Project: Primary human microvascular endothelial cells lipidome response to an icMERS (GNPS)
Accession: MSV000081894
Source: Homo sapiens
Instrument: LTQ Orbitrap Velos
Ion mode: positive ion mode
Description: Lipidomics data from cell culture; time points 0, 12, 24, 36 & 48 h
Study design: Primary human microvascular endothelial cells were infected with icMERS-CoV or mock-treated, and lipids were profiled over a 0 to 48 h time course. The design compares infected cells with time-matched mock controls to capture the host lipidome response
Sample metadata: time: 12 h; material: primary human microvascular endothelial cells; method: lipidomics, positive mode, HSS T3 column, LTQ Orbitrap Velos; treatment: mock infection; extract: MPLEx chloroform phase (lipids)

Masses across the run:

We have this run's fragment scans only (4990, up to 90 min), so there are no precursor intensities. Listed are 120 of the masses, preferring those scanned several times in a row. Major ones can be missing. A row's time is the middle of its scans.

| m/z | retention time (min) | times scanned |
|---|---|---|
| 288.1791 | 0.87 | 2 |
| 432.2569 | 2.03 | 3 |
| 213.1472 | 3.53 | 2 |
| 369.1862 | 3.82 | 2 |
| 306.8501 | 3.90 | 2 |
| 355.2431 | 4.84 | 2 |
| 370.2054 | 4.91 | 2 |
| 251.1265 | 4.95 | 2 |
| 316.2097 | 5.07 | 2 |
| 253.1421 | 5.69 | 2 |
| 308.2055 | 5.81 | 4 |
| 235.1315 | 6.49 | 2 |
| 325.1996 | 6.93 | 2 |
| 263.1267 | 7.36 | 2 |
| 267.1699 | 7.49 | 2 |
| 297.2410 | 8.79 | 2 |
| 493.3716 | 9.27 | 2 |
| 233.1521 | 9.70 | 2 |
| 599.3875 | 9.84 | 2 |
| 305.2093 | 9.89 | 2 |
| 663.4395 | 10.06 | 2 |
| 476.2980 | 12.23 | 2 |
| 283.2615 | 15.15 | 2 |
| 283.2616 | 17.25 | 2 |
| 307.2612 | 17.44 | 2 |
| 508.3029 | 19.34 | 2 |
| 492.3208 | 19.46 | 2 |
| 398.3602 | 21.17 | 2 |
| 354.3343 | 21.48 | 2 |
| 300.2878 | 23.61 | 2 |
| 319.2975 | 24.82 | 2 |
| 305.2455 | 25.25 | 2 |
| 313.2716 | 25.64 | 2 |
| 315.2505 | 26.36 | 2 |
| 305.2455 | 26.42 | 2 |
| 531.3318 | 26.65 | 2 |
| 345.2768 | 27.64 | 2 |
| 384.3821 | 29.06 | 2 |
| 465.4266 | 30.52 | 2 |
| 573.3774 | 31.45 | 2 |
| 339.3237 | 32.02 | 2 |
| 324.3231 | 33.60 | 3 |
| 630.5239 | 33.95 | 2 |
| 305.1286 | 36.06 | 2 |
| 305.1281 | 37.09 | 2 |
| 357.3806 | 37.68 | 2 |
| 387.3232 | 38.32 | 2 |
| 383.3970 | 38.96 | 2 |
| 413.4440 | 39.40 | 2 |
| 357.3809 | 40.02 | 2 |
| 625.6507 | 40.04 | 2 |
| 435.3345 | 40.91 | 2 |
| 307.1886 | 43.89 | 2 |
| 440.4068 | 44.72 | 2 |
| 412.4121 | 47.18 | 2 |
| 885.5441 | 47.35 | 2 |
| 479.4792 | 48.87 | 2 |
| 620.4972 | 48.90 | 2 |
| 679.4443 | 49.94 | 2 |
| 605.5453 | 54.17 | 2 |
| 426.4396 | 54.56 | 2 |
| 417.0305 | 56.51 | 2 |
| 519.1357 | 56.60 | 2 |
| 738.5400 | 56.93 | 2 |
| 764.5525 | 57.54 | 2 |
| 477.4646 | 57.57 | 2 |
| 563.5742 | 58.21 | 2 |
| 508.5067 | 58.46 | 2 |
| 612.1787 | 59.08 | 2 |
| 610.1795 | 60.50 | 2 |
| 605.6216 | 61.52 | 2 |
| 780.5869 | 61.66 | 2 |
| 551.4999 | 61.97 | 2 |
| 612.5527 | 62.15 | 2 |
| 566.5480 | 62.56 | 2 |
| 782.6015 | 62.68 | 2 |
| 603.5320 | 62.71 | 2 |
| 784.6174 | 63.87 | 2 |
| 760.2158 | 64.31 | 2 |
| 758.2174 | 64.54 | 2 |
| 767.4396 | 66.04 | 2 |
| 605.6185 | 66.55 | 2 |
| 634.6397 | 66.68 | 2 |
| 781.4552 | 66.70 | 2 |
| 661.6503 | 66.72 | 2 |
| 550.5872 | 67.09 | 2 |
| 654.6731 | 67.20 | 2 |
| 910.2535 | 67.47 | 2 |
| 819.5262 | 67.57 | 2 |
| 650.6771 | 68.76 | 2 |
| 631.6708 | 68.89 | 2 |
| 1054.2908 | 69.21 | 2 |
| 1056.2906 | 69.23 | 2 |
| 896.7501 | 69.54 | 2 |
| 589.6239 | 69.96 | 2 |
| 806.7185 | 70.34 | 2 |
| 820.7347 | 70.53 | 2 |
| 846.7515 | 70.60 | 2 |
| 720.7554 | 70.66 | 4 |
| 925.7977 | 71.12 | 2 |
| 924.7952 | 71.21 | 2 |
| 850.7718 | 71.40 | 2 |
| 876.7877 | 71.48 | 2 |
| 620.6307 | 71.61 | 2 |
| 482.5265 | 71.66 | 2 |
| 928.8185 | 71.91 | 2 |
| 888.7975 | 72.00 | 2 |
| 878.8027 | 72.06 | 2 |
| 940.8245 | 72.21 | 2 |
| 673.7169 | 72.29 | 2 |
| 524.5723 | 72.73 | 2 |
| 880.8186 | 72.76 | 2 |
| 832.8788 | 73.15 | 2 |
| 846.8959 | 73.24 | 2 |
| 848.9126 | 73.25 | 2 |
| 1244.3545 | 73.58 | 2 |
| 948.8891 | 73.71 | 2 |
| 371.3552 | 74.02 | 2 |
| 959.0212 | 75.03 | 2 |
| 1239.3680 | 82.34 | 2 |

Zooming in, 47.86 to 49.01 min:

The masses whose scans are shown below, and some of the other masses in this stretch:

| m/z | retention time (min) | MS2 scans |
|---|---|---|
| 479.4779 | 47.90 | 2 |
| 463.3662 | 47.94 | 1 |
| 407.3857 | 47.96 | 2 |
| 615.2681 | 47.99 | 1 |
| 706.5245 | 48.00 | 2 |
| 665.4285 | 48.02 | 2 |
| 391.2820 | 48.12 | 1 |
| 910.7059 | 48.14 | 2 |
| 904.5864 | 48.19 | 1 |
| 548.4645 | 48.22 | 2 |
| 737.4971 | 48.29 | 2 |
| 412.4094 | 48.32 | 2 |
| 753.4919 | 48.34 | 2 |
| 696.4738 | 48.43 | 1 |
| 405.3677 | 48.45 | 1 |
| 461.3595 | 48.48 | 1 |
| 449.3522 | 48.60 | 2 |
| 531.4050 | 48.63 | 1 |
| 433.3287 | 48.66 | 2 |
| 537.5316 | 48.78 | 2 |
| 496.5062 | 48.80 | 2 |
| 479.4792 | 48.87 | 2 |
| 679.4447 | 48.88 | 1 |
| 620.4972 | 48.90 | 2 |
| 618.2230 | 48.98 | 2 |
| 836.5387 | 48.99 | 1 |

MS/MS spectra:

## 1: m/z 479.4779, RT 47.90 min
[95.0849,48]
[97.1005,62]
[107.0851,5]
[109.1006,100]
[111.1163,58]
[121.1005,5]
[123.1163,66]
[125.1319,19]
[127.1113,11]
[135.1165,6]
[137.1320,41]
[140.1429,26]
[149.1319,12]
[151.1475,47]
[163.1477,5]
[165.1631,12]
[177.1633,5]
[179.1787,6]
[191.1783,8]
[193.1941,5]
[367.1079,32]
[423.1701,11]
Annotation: A weak lead: FA 32:1, C32H62O2, [M+H]+. This scan alone may not settle the call. Estimated probability 0.56.
Assigned peaks: 95.0849: C7H11+; 97.1005: C7H13+; 107.0851: C8H11+; 109.1006: C8H13+; 111.1163: C8H15+; 121.1005: C9H13+; 123.1163: C9H15+; 125.1319: C9H17+; 127.1113: C8H15O+; 135.1165: C10H15+; 137.1320: C10H17+; 149.1319: C11H17+; 151.1475: C11H19+; 163.1477: C12H19+; 165.1631: C12H21+; 177.1633: C13H21+; 179.1787: C13H23+; 191.1783: C14H23+; 193.1941: C14H25+

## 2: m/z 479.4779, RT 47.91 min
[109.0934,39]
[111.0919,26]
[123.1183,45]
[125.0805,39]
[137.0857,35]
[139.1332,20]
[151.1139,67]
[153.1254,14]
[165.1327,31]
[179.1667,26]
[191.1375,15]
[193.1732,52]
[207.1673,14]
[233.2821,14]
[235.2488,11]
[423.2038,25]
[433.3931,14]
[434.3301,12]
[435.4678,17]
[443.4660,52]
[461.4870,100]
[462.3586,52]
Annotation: Best ion formula, uncertain: C32H63O2+. This scan alone may not settle the call. Some main peaks are unassigned, so the spectrum may be mixed.

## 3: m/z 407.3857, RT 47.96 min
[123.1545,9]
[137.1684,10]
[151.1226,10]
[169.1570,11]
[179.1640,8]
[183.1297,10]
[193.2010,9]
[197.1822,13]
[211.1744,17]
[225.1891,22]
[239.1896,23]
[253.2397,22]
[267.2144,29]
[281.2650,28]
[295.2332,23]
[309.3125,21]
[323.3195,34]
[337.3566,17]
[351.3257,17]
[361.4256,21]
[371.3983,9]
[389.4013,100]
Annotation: Ion formula C27H51O2+; adduct and structure open. This scan alone may not settle the call. Some main peaks are unassigned, so the spectrum may be mixed.

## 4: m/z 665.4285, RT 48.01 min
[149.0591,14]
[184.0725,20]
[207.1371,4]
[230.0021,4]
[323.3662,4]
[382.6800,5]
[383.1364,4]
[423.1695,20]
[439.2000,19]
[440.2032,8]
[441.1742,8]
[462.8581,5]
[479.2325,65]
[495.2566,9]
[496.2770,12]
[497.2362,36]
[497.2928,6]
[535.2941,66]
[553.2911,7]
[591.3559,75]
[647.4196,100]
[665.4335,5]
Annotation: Losses from the precursor: H2O to 647.4196. Tentative formulas, best first: C43H57N2O4+, score 0.58. If right, neutral C43H56N2O4, [M+H]+. If C43H57N2O4+: fragments: 647.4196 C43H55N2O3+, 591.3559 C39H47N2O3+, 535.2941 C35H39N2O3+, 479.2325 C31H31N2O3+, 439.2000 C28H27N2O3+, 423.1695 C27H23N2O3+, 383.1364 C24H19N2O3+, 323.3662 C23H47+, 207.1371 C13H19O2+, 149.0591 C9H9O2+. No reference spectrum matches.

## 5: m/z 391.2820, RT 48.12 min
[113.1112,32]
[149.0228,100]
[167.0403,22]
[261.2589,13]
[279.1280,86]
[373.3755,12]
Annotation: Ion C24H39O4+, likely [M+H]+ of C24H38O4; structure open. Some main peaks are unassigned, so the spectrum may be mixed.

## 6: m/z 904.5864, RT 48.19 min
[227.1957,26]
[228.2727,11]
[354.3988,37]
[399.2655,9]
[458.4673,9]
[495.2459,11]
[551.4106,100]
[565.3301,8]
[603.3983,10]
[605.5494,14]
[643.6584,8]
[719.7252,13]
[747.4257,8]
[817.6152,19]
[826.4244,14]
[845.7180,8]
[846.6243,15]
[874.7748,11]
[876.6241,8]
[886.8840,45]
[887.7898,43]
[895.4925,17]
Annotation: Best ion formula, uncertain: C47H87NO13P+. This scan alone may not settle the call. Some main peaks are unassigned, so the spectrum may be mixed.

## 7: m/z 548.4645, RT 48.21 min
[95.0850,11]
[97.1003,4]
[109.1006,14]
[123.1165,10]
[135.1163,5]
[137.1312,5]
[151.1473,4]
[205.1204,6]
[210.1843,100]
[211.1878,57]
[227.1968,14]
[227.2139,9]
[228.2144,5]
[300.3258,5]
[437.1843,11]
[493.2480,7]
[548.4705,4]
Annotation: Best ion formula, uncertain: C34H62NO4+. This scan alone may not settle the call. Estimated probability 0.81.
Assigned peaks: 95.0850: C7H11+; 97.1003: C7H13+; 109.1006: C8H13+; 123.1165: C9H15+; 135.1163: C10H15+; 137.1312: C10H17+; 151.1473: C11H19+; 205.1204: C13H17O2+; 210.1843: C13H24NO+; 300.3258: C19H42NO+; 548.4705: precursor

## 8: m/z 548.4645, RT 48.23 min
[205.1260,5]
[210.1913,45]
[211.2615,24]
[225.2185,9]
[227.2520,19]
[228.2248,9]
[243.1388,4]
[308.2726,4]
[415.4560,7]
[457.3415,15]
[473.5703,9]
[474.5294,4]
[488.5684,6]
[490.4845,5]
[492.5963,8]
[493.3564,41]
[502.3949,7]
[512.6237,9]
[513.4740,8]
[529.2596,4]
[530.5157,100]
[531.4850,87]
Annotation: Best ion formula, uncertain: C34H62NO4+. This scan alone may not settle the call. Some main peaks are unassigned, so the spectrum may be mixed.

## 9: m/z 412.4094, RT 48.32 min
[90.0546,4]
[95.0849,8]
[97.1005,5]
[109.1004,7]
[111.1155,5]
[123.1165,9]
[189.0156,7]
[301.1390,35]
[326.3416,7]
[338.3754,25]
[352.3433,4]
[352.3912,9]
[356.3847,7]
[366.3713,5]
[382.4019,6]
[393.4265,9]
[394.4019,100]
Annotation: Low-mass fragments fit 123.1165 C9H15+, 109.1004 C8H13+, 97.1005 C7H13+, 95.0849 C7H11+. No confident formula. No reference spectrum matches.

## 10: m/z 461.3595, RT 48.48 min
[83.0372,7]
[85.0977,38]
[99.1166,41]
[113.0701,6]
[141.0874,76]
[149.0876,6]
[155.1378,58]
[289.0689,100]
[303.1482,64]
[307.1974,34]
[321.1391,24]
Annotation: Low-mass fragments fit 113.0701 C5H9N2O+, 99.1166 C7H15+. No confident formula. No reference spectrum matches.

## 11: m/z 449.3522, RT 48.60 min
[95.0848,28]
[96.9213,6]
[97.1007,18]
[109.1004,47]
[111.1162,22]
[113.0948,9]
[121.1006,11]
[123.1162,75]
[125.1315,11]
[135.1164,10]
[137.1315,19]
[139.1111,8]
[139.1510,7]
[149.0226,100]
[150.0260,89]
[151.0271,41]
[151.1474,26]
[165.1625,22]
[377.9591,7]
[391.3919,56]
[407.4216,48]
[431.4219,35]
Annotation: Low-mass fragments fit 165.1625 C12H21+, 151.1474 C11H19+, 139.1111 C9H15O+, 137.1315 C10H17+, 135.1164 C10H15+, 125.1315 C9H17+, 123.1162 C9H15+, 121.1006 C9H13+, 111.1162 C8H15+, 109.1004 C8H13+, 97.1007 C7H13+, 95.0848 C7H11+. No confident formula. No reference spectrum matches.

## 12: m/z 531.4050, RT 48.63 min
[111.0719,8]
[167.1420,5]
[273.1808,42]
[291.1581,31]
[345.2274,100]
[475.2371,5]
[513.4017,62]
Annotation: Best ion formula, uncertain: C30H59O5S+. This scan alone may not settle the call. Some main peaks are unassigned, so the spectrum may be mixed.

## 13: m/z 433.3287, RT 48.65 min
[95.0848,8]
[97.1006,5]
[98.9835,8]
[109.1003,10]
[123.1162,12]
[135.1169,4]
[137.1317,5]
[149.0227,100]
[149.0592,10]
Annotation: Ion C27H45O4+, likely [M+H]+ of C27H44O4; structure open. Estimated probability 0.85. Class: Benzene and substituted derivatives.
Assigned peaks: 95.0848: C7H11+; 97.1006: C7H13+; 109.1003: C8H13+; 123.1162: C9H15+; 135.1169: C10H15+; 137.1317: C10H17+; 149.0227: C8H5O3+; 149.0592: C9H9O2+

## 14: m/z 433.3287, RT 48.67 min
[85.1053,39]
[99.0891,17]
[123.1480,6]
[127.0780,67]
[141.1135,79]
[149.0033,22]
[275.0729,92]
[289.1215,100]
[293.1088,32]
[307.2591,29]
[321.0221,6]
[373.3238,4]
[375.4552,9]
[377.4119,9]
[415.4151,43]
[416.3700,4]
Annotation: Ion formula C27H45O4+; adduct and structure open. This scan alone may not settle the call. Some main peaks are unassigned, so the spectrum may be mixed.

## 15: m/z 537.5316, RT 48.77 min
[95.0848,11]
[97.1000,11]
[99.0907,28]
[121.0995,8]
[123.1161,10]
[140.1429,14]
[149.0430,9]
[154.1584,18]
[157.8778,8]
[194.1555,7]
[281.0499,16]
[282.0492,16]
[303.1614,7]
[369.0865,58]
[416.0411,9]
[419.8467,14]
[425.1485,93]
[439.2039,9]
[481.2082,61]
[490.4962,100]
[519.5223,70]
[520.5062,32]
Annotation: Ion C34H69N2O2+, likely [M+H]+ of C34H68N2O2; structure open. Estimated probability 0.75.
Assigned peaks: 95.0848: C7H11+; 97.1000: C7H13+; 99.0907: C5H11N2+; 123.1161: C9H15+; 140.1429: C9H18N+; 154.1584: C10H20N+; 490.4962: C33H64NO+ (CH5NO lost); 519.5223: C34H67N2O+ (H2O lost); 520.5062: C34H66NO2+ (NH3 lost)
Ranked candidates for C34H68N2O2 [M+H]+: N-(1-amino-3-hydroxyoctadec-4-en-2-yl)hexadecanamide, CCCCCCCCCCCCCC=CC(O)C(CN)NC(=O)CCCCCCCCCCCCCCC (0.14); none of these (0.86)

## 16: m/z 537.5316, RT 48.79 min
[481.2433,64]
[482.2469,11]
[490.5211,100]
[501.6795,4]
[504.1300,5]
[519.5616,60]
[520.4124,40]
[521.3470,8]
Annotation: Best ion formula, uncertain: C34H69N2O2+. This scan alone may not settle the call.

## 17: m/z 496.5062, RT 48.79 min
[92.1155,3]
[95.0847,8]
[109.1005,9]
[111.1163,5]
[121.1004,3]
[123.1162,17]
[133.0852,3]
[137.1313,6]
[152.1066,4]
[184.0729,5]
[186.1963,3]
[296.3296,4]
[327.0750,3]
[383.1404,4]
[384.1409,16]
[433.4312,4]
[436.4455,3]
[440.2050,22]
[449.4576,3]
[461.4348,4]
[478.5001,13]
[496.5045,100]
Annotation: Best ion formula, uncertain: C32H66NO2+. This ion alone may not settle the call.

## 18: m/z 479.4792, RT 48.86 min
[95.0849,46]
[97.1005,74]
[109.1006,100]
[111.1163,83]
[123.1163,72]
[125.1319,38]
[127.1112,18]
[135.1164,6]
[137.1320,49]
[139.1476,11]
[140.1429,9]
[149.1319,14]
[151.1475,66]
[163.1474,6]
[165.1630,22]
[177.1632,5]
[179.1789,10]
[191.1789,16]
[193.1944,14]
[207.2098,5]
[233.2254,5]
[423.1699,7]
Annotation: Best ion formula, uncertain: C32H63O2+. This scan alone may not settle the call. Estimated probability 0.73.
Assigned peaks: 95.0849: C7H11+; 97.1005: C7H13+; 109.1006: C8H13+; 111.1163: C8H15+; 123.1163: C9H15+; 125.1319: C9H17+; 127.1112: C8H15O+; 135.1164: C10H15+; 137.1320: C10H17+; 139.1476: C10H19+; 149.1319: C11H17+; 151.1475: C11H19+; 163.1474: C12H19+; 165.1630: C12H21+; 177.1632: C13H21+; 179.1789: C13H23+; 191.1789: C14H23+; 193.1944: C14H25+; 207.2098: C15H27+; 233.2254: C17H29+

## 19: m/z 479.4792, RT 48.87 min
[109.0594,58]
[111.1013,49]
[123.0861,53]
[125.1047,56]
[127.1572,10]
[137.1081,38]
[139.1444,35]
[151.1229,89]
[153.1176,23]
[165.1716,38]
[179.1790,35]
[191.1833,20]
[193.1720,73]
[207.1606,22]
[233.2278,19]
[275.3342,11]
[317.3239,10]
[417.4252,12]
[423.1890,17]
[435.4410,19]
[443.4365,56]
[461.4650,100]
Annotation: Best ion formula, uncertain: C32H63O2+. This scan alone may not settle the call. Some main peaks are unassigned, so the spectrum may be mixed.

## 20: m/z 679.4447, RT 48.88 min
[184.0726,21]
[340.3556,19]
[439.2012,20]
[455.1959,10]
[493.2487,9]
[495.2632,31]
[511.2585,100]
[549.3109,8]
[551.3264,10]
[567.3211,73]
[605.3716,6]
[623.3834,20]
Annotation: Best ion formula, uncertain: C42H64O5P+. Estimated probability 0.53.
Assigned peaks: 439.2012: C26H32O4P+; 455.1959: C26H32O5P+; 493.2487: C30H38O4P+; 495.2632: C30H40O4P+; 511.2585: C30H40O5P+; 549.3109: C34H46O4P+; 551.3264: C34H48O4P+; 567.3211: C34H48O5P+; 605.3716: C38H54O4P+ (C4H10O lost); 623.3834: C38H56O5P+ (C4H8 lost)
Ranked candidates for C42H63O5P [M+H]+: CC(C)(C)c1ccc(OP(=O)(Oc2ccc(C(C)(C)C)cc2C(C)(C)C)Oc2ccc(C(C)(C)CO)cc2C(C)(C)C)c(C(C)(C)C)c1 (in silico) (0.14); none of these (0.86)

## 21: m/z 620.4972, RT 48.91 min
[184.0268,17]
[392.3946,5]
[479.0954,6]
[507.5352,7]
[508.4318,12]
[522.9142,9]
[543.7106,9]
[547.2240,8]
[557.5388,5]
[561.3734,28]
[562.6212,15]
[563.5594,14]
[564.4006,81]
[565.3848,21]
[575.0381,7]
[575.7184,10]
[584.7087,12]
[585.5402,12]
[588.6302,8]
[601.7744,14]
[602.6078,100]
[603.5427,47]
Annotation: Ion formula C34H71NO6P+; adduct and structure open. This scan alone may not settle the call.

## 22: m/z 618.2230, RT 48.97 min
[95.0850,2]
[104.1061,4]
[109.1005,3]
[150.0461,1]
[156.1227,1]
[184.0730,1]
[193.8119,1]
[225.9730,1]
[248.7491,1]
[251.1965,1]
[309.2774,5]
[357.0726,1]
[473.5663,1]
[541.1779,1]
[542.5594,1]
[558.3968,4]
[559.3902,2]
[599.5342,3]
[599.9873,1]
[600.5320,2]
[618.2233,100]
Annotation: Low-mass fragments fit 109.1005 C8H13+, 104.1061 C5H14NO+, 95.0850 C7H11+. No confident formula. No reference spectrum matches.

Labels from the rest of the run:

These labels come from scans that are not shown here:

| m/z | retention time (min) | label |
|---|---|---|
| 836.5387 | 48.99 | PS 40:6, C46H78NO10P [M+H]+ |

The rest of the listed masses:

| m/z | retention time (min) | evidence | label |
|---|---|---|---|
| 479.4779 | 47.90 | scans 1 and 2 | tentatively FA 32:1, C32H62O2 [M+H]+ |
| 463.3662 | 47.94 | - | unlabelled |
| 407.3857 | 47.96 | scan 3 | probably C27H51O2+ (the spectrum may be mixed) |
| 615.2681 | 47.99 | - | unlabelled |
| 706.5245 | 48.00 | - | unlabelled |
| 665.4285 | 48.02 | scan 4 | unlabelled |
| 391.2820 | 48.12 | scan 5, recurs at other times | probably C24H38O4 [M+H]+ (the spectrum may be mixed) (perhaps background, or a peak's tail) |
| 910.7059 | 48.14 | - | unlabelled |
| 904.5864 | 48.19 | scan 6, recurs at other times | tentatively C47H87NO13P+ (the spectrum may be mixed) (perhaps background, or a peak's tail) |
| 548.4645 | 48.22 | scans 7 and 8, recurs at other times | tentatively C34H62NO4+ (perhaps background, or a peak's tail) |
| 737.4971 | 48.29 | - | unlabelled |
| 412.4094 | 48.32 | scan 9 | unlabelled |
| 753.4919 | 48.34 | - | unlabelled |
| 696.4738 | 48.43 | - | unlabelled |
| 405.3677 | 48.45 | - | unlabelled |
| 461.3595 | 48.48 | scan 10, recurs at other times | unlabelled (perhaps background, or a peak's tail) |
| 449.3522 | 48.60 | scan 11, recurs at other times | unlabelled (perhaps background, or a peak's tail) |
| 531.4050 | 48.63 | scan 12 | tentatively C30H59O5S+ (the spectrum may be mixed) |
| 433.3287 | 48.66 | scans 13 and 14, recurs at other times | probably C27H44O4 [M+H]+ (perhaps background, or a peak's tail) |
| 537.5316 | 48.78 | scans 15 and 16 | probably C34H68N2O2 [M+H]+ |
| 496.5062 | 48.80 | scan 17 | tentatively C32H66NO2+ |
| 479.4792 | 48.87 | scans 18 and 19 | tentatively C32H63O2+ |
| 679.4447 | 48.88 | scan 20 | tentatively C42H64O5P+ |
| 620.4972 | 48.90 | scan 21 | probably C34H71NO6P+ |
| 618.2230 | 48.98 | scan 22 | unlabelled |